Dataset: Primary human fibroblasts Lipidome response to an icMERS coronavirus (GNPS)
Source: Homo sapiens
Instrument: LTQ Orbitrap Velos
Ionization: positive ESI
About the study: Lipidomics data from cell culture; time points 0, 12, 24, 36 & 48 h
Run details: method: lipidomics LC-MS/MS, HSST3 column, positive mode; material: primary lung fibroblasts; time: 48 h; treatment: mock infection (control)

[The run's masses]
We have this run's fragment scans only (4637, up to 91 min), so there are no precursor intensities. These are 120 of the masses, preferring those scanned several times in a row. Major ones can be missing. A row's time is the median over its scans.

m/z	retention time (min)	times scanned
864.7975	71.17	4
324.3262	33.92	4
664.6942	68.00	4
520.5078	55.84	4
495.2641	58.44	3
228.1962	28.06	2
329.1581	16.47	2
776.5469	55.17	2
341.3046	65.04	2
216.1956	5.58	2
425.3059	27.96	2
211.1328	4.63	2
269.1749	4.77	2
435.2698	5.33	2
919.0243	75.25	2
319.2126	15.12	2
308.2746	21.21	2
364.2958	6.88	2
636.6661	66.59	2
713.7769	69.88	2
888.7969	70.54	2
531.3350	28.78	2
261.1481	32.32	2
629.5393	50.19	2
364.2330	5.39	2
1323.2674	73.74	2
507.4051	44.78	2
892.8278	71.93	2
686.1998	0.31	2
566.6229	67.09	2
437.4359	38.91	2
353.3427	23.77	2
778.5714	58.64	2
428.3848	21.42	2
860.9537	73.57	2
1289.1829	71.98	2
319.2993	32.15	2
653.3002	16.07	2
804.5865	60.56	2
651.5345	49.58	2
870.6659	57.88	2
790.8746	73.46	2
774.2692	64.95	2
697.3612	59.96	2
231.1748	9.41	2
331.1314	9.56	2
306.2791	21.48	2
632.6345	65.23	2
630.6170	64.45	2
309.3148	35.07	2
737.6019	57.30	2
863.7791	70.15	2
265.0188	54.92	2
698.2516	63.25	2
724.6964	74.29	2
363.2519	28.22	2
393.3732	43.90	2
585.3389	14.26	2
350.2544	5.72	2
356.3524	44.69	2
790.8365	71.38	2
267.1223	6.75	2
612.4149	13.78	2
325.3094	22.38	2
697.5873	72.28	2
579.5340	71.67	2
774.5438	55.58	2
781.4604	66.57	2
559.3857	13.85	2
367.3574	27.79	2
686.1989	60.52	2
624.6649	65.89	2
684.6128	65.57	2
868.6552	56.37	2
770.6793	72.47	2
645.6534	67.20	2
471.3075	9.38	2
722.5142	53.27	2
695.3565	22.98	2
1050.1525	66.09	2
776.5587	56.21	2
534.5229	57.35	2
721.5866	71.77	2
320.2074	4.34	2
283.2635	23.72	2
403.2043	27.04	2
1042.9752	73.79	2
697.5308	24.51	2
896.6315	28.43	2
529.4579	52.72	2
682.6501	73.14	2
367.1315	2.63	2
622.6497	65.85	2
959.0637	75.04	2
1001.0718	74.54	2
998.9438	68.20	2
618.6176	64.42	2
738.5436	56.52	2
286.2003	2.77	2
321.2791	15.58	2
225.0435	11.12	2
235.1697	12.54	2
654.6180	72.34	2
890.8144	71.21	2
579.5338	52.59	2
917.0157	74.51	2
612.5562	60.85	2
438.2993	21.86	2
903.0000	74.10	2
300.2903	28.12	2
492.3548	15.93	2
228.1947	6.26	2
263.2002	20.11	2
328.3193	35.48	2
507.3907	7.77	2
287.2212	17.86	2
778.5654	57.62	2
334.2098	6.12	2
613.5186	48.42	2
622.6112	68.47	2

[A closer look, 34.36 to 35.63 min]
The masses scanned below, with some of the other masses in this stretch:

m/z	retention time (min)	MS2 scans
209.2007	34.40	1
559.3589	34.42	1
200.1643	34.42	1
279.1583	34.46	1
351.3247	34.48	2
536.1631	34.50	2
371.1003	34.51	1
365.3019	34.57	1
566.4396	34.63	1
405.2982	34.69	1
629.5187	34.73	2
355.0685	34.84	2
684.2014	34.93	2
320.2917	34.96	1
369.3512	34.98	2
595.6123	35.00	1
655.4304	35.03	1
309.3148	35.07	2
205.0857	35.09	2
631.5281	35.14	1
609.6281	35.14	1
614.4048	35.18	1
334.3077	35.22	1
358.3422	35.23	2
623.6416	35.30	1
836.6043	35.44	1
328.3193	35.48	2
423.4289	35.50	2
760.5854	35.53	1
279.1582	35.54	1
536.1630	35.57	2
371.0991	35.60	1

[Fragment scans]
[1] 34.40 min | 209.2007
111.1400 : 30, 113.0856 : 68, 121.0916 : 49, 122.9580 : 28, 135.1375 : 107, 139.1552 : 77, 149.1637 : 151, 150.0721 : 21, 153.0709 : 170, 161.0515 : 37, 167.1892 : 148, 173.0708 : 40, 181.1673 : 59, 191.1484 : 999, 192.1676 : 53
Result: The ion is C13H25N2+. This scan alone may not settle the call. Some main peaks are unassigned, so the spectrum may be mixed.

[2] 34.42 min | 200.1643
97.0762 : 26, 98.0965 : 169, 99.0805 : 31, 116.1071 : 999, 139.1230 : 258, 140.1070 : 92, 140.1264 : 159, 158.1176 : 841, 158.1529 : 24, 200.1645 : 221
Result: Ion C11H22NO2+, likely [M+H]+ of C11H21NO2; structure open.
Peaks: 98.0965 = C6H12N+; 116.1071 = C6H14NO+ loss of C5H8O; 140.1070 = C8H14NO+ loss of C3H8O; 158.1176 = C8H16NO2+ loss of C3H6; 200.1645 = precursor

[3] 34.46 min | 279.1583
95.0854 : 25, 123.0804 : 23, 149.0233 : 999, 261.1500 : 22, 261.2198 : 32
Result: Ion C16H23O4+, likely [M+H]+ of C16H22O4; structure open. Class: Benzene and substituted derivatives.
Peaks: 149.0233 = C8H5O3+

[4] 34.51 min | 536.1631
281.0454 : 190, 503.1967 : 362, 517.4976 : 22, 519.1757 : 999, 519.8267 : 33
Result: Reads as siloxane background ion. This scan alone may not settle the call.

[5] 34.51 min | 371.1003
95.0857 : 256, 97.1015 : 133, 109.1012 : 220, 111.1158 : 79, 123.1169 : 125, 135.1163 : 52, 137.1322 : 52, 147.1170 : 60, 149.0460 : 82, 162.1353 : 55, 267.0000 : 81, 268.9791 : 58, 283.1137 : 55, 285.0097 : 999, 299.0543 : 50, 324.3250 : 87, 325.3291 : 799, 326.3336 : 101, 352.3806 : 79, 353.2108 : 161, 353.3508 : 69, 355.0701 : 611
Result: Low-mass fragments fit 111.1158 C8H15+, 97.1015 C7H13+.

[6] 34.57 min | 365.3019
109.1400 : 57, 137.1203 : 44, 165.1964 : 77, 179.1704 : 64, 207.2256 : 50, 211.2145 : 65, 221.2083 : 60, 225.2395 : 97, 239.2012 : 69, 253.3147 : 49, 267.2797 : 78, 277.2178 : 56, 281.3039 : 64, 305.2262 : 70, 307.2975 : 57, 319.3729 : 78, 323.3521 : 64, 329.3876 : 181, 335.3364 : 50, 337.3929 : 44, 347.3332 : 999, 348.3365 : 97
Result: Tentative composition C23H41O3+. This scan alone may not settle the call.

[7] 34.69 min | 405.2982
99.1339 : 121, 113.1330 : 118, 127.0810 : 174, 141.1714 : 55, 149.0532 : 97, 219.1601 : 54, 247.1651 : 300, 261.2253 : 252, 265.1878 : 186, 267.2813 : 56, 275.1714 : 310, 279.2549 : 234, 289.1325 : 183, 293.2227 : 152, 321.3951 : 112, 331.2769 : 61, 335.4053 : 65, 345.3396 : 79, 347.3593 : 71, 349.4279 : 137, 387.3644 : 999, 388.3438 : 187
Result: Tentative composition C25H41O4+. This scan alone may not settle the call. Some main peaks are unassigned, so the spectrum may be mixed.

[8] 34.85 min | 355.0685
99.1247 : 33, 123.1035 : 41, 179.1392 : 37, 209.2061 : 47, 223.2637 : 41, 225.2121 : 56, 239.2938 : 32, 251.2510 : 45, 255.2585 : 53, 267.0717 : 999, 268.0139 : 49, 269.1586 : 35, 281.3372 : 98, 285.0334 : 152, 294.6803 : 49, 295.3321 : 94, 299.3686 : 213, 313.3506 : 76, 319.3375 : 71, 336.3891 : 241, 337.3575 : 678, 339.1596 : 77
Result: Reads as siloxane background ion. This scan alone may not settle the call.

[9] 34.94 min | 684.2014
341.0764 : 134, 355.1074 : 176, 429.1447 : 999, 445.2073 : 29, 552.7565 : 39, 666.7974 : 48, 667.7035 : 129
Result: Reads as siloxane background ion. This scan alone may not settle the call.

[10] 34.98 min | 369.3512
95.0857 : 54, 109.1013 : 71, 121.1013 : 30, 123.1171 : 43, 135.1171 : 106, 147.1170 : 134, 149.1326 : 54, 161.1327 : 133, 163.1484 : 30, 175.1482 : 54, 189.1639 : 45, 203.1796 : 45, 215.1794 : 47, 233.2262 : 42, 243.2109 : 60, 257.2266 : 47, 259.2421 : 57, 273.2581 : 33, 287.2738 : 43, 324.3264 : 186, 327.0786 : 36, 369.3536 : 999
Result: The ion is C27H45+.
Peaks: 95.0857 = C7H11+; 109.1013 = C8H13+; 121.1013 = C9H13+; 123.1171 = C9H15+; 135.1171 = C10H15+; 147.1170 = C11H15+; 149.1326 = C11H17+; 161.1327 = C12H17+; 163.1484 = C12H19+; 175.1482 = C13H19+; 189.1639 = C14H21+; 203.1796 = C15H23+; 215.1794 = C16H23+; 233.2262 = C17H29+; 243.2109 = C18H27+; 257.2266 = C19H29+; 259.2421 = C19H31+; 273.2581 = C20H33+ loss of C7H12; 287.2738 = C21H35+ loss of C6H10; 369.3536 = precursor

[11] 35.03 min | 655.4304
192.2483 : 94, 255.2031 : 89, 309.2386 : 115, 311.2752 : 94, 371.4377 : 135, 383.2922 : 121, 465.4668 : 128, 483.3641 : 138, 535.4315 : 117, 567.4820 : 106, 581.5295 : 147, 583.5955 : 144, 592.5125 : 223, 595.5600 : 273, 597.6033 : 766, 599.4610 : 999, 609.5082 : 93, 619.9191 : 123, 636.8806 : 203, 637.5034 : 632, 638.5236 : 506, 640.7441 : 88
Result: Tentative composition C38H59N2O7+. This ion alone may not settle the call. Some main peaks are unassigned, so the spectrum may be mixed.

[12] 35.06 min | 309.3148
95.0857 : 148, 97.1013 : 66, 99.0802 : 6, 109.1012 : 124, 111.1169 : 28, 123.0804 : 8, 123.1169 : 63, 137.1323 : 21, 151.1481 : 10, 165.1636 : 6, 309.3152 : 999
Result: Tentative composition C21H41O+.
Peaks: 95.0857 = C7H11+; 97.1013 = C7H13+; 99.0802 = C6H11O+; 109.1012 = C8H13+; 111.1169 = C8H15+; 123.1169 = C9H15+; 137.1323 = C10H17+; 151.1481 = C11H19+; 309.3152 = precursor

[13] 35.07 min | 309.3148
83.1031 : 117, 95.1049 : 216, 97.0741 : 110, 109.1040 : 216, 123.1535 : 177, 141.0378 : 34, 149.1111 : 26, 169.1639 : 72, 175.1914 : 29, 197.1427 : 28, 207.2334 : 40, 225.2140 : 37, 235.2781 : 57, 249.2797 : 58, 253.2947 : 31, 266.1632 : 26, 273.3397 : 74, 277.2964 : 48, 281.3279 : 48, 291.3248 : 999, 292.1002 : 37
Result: Tentative composition C21H41O+. This scan alone may not settle the call.

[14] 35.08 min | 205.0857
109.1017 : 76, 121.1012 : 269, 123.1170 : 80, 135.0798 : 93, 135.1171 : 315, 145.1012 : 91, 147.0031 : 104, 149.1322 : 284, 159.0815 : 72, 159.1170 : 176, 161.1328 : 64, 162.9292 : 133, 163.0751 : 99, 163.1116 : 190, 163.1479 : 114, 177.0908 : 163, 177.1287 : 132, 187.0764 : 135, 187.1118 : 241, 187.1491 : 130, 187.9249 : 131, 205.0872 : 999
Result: The ion is C12H13O3+.

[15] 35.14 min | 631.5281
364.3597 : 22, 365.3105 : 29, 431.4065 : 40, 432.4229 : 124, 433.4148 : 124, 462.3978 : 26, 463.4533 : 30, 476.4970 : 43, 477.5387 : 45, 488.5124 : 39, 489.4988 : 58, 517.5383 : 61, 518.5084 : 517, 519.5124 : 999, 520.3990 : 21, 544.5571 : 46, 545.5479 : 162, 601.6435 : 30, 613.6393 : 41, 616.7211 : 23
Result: Reads as inorganic or metal-containing ion.

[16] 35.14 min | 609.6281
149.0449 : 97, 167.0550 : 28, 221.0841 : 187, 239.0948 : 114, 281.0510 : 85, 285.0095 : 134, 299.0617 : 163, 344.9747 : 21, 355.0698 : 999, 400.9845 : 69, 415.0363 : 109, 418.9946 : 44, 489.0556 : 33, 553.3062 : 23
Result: Reads as siloxane background ion.

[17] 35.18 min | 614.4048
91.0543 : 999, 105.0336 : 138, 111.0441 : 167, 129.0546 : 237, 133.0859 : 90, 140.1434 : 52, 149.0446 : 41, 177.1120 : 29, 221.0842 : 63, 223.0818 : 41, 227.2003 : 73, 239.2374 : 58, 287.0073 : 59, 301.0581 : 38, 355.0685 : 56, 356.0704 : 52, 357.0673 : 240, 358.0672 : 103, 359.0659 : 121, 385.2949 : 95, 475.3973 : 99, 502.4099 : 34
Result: Ion C36H56NO7+, likely [M+NH4]+ of C36H52O7; structure open. This scan alone may not settle the call.
Peaks: 91.0543 = C7H7+; 105.0336 = C7H5O+; 111.0441 = C6H7O2+; 129.0546 = C6H9O3+; 149.0446 = C5H9O5+; 223.0818 = C8H15O7+; 227.2003 = C14H27O2+; 239.2374 = C16H31O+; 385.2949 = C22H41O5+; 475.3973 = C34H51O+
Ranked candidates for C36H52O7 [M+NH4]+: CCCCCCCCCCCCCCCC(=O)OCC(O)C1OC(c2ccccc2)OC2COC(c3ccccc3)OC21, p=0.15; CC(C)CCCCCCCCCCCCC(=O)OCC(O)C1OC(c2ccccc2)OC2COC(c3ccccc3)OC21, p=0.08; not listed, p=0.77

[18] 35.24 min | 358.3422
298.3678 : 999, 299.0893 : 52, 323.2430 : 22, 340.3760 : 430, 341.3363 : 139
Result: Tentative composition C20H44N3O2+. This scan alone may not settle the call. Some main peaks are unassigned, so the spectrum may be mixed.

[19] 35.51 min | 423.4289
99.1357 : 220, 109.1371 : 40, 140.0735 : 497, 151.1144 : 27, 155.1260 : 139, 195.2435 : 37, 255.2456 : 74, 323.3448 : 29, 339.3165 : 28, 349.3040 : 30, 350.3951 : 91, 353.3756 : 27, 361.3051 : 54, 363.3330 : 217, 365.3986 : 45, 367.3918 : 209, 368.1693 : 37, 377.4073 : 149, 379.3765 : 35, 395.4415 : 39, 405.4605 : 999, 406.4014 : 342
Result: Tentative composition C27H55N2O+. This scan alone may not settle the call. Some main peaks are unassigned, so the spectrum may be mixed.

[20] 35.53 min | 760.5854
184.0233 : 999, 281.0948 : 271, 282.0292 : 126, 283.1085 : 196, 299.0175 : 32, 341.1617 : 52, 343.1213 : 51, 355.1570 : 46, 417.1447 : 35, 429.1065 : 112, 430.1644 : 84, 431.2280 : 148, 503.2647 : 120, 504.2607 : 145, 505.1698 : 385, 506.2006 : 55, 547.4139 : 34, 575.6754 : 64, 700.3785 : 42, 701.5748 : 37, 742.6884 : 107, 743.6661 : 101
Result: Tentatively the lipid PC 34:1 (C42H82NO8P, [M+H]+).
Peaks: 184.0233 = C7H6NO5+

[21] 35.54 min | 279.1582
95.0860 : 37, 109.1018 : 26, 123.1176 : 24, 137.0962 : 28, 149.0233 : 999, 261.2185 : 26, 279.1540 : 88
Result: Tentatively Dibutyl phthalate, CCCCOC(=O)c1ccccc1C(=O)OCCCC or a related isomer (C16H22O4, [M+H]+).
Peaks: 149.0233 = C8H5O3+

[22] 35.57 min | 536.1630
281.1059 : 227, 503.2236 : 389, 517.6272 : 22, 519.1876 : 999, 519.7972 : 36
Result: Reads as siloxane background ion. This scan alone may not settle the call.

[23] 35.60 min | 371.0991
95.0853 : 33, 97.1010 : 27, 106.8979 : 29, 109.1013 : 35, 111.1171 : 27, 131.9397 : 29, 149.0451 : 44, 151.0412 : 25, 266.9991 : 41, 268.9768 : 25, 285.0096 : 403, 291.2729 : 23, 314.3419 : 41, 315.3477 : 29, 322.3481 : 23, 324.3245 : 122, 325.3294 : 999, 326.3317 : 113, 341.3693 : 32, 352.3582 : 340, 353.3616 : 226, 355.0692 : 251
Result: Reads as siloxane background ion. This scan alone may not settle the call.

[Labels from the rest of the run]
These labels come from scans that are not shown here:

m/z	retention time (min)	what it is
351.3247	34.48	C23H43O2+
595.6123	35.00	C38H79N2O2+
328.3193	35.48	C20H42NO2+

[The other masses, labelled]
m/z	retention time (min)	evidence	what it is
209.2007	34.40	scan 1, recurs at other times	probably C13H25N2+ (the spectrum may be mixed) (perhaps background, or a peak's tail)
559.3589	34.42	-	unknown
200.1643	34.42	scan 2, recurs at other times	probably C11H21NO2 [M+H]+ (perhaps background, or a peak's tail)
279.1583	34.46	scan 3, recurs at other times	probably C16H22O4 [M+H]+ (perhaps background, or a peak's tail)
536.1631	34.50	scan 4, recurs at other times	probably a siloxane background ion (perhaps background, or a peak's tail)
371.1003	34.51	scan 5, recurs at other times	unknown (perhaps background, or a peak's tail)
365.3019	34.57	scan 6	tentatively C23H41O3+
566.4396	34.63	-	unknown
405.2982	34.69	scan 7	tentatively C25H41O4+ (the spectrum may be mixed)
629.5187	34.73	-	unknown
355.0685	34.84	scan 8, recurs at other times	probably a siloxane background ion (perhaps background, or a peak's tail)
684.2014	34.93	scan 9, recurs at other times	probably a siloxane background ion (perhaps background, or a peak's tail)
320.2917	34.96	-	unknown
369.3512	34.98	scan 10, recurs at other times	C27H45+ (perhaps background, or a peak's tail)
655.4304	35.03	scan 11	tentatively C38H59N2O7+ (the spectrum may be mixed)
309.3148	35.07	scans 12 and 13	tentatively C21H41O+
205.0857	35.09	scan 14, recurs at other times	probably C12H13O3+ (perhaps background, or a peak's tail)
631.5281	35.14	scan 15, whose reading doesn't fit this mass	unknown
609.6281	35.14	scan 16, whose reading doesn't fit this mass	unknown
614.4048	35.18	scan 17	probably C36H52O7 [M+NH4]+
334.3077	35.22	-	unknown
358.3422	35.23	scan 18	tentatively C20H44N3O2+ (the spectrum may be mixed)
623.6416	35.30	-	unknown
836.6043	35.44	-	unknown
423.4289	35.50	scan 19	tentatively C27H55N2O+ (the spectrum may be mixed)
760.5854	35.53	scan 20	tentatively PC 34:1, C42H82NO8P [M+H]+
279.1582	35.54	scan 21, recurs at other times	tentatively Dibutyl phthalate or an isomer, C16H22O4 [M+H]+, usually a lab contaminant (perhaps background, or a peak's tail)
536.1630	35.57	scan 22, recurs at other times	probably a siloxane background ion (perhaps background, or a peak's tail)
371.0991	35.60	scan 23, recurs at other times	probably a siloxane background ion (perhaps background, or a peak's tail)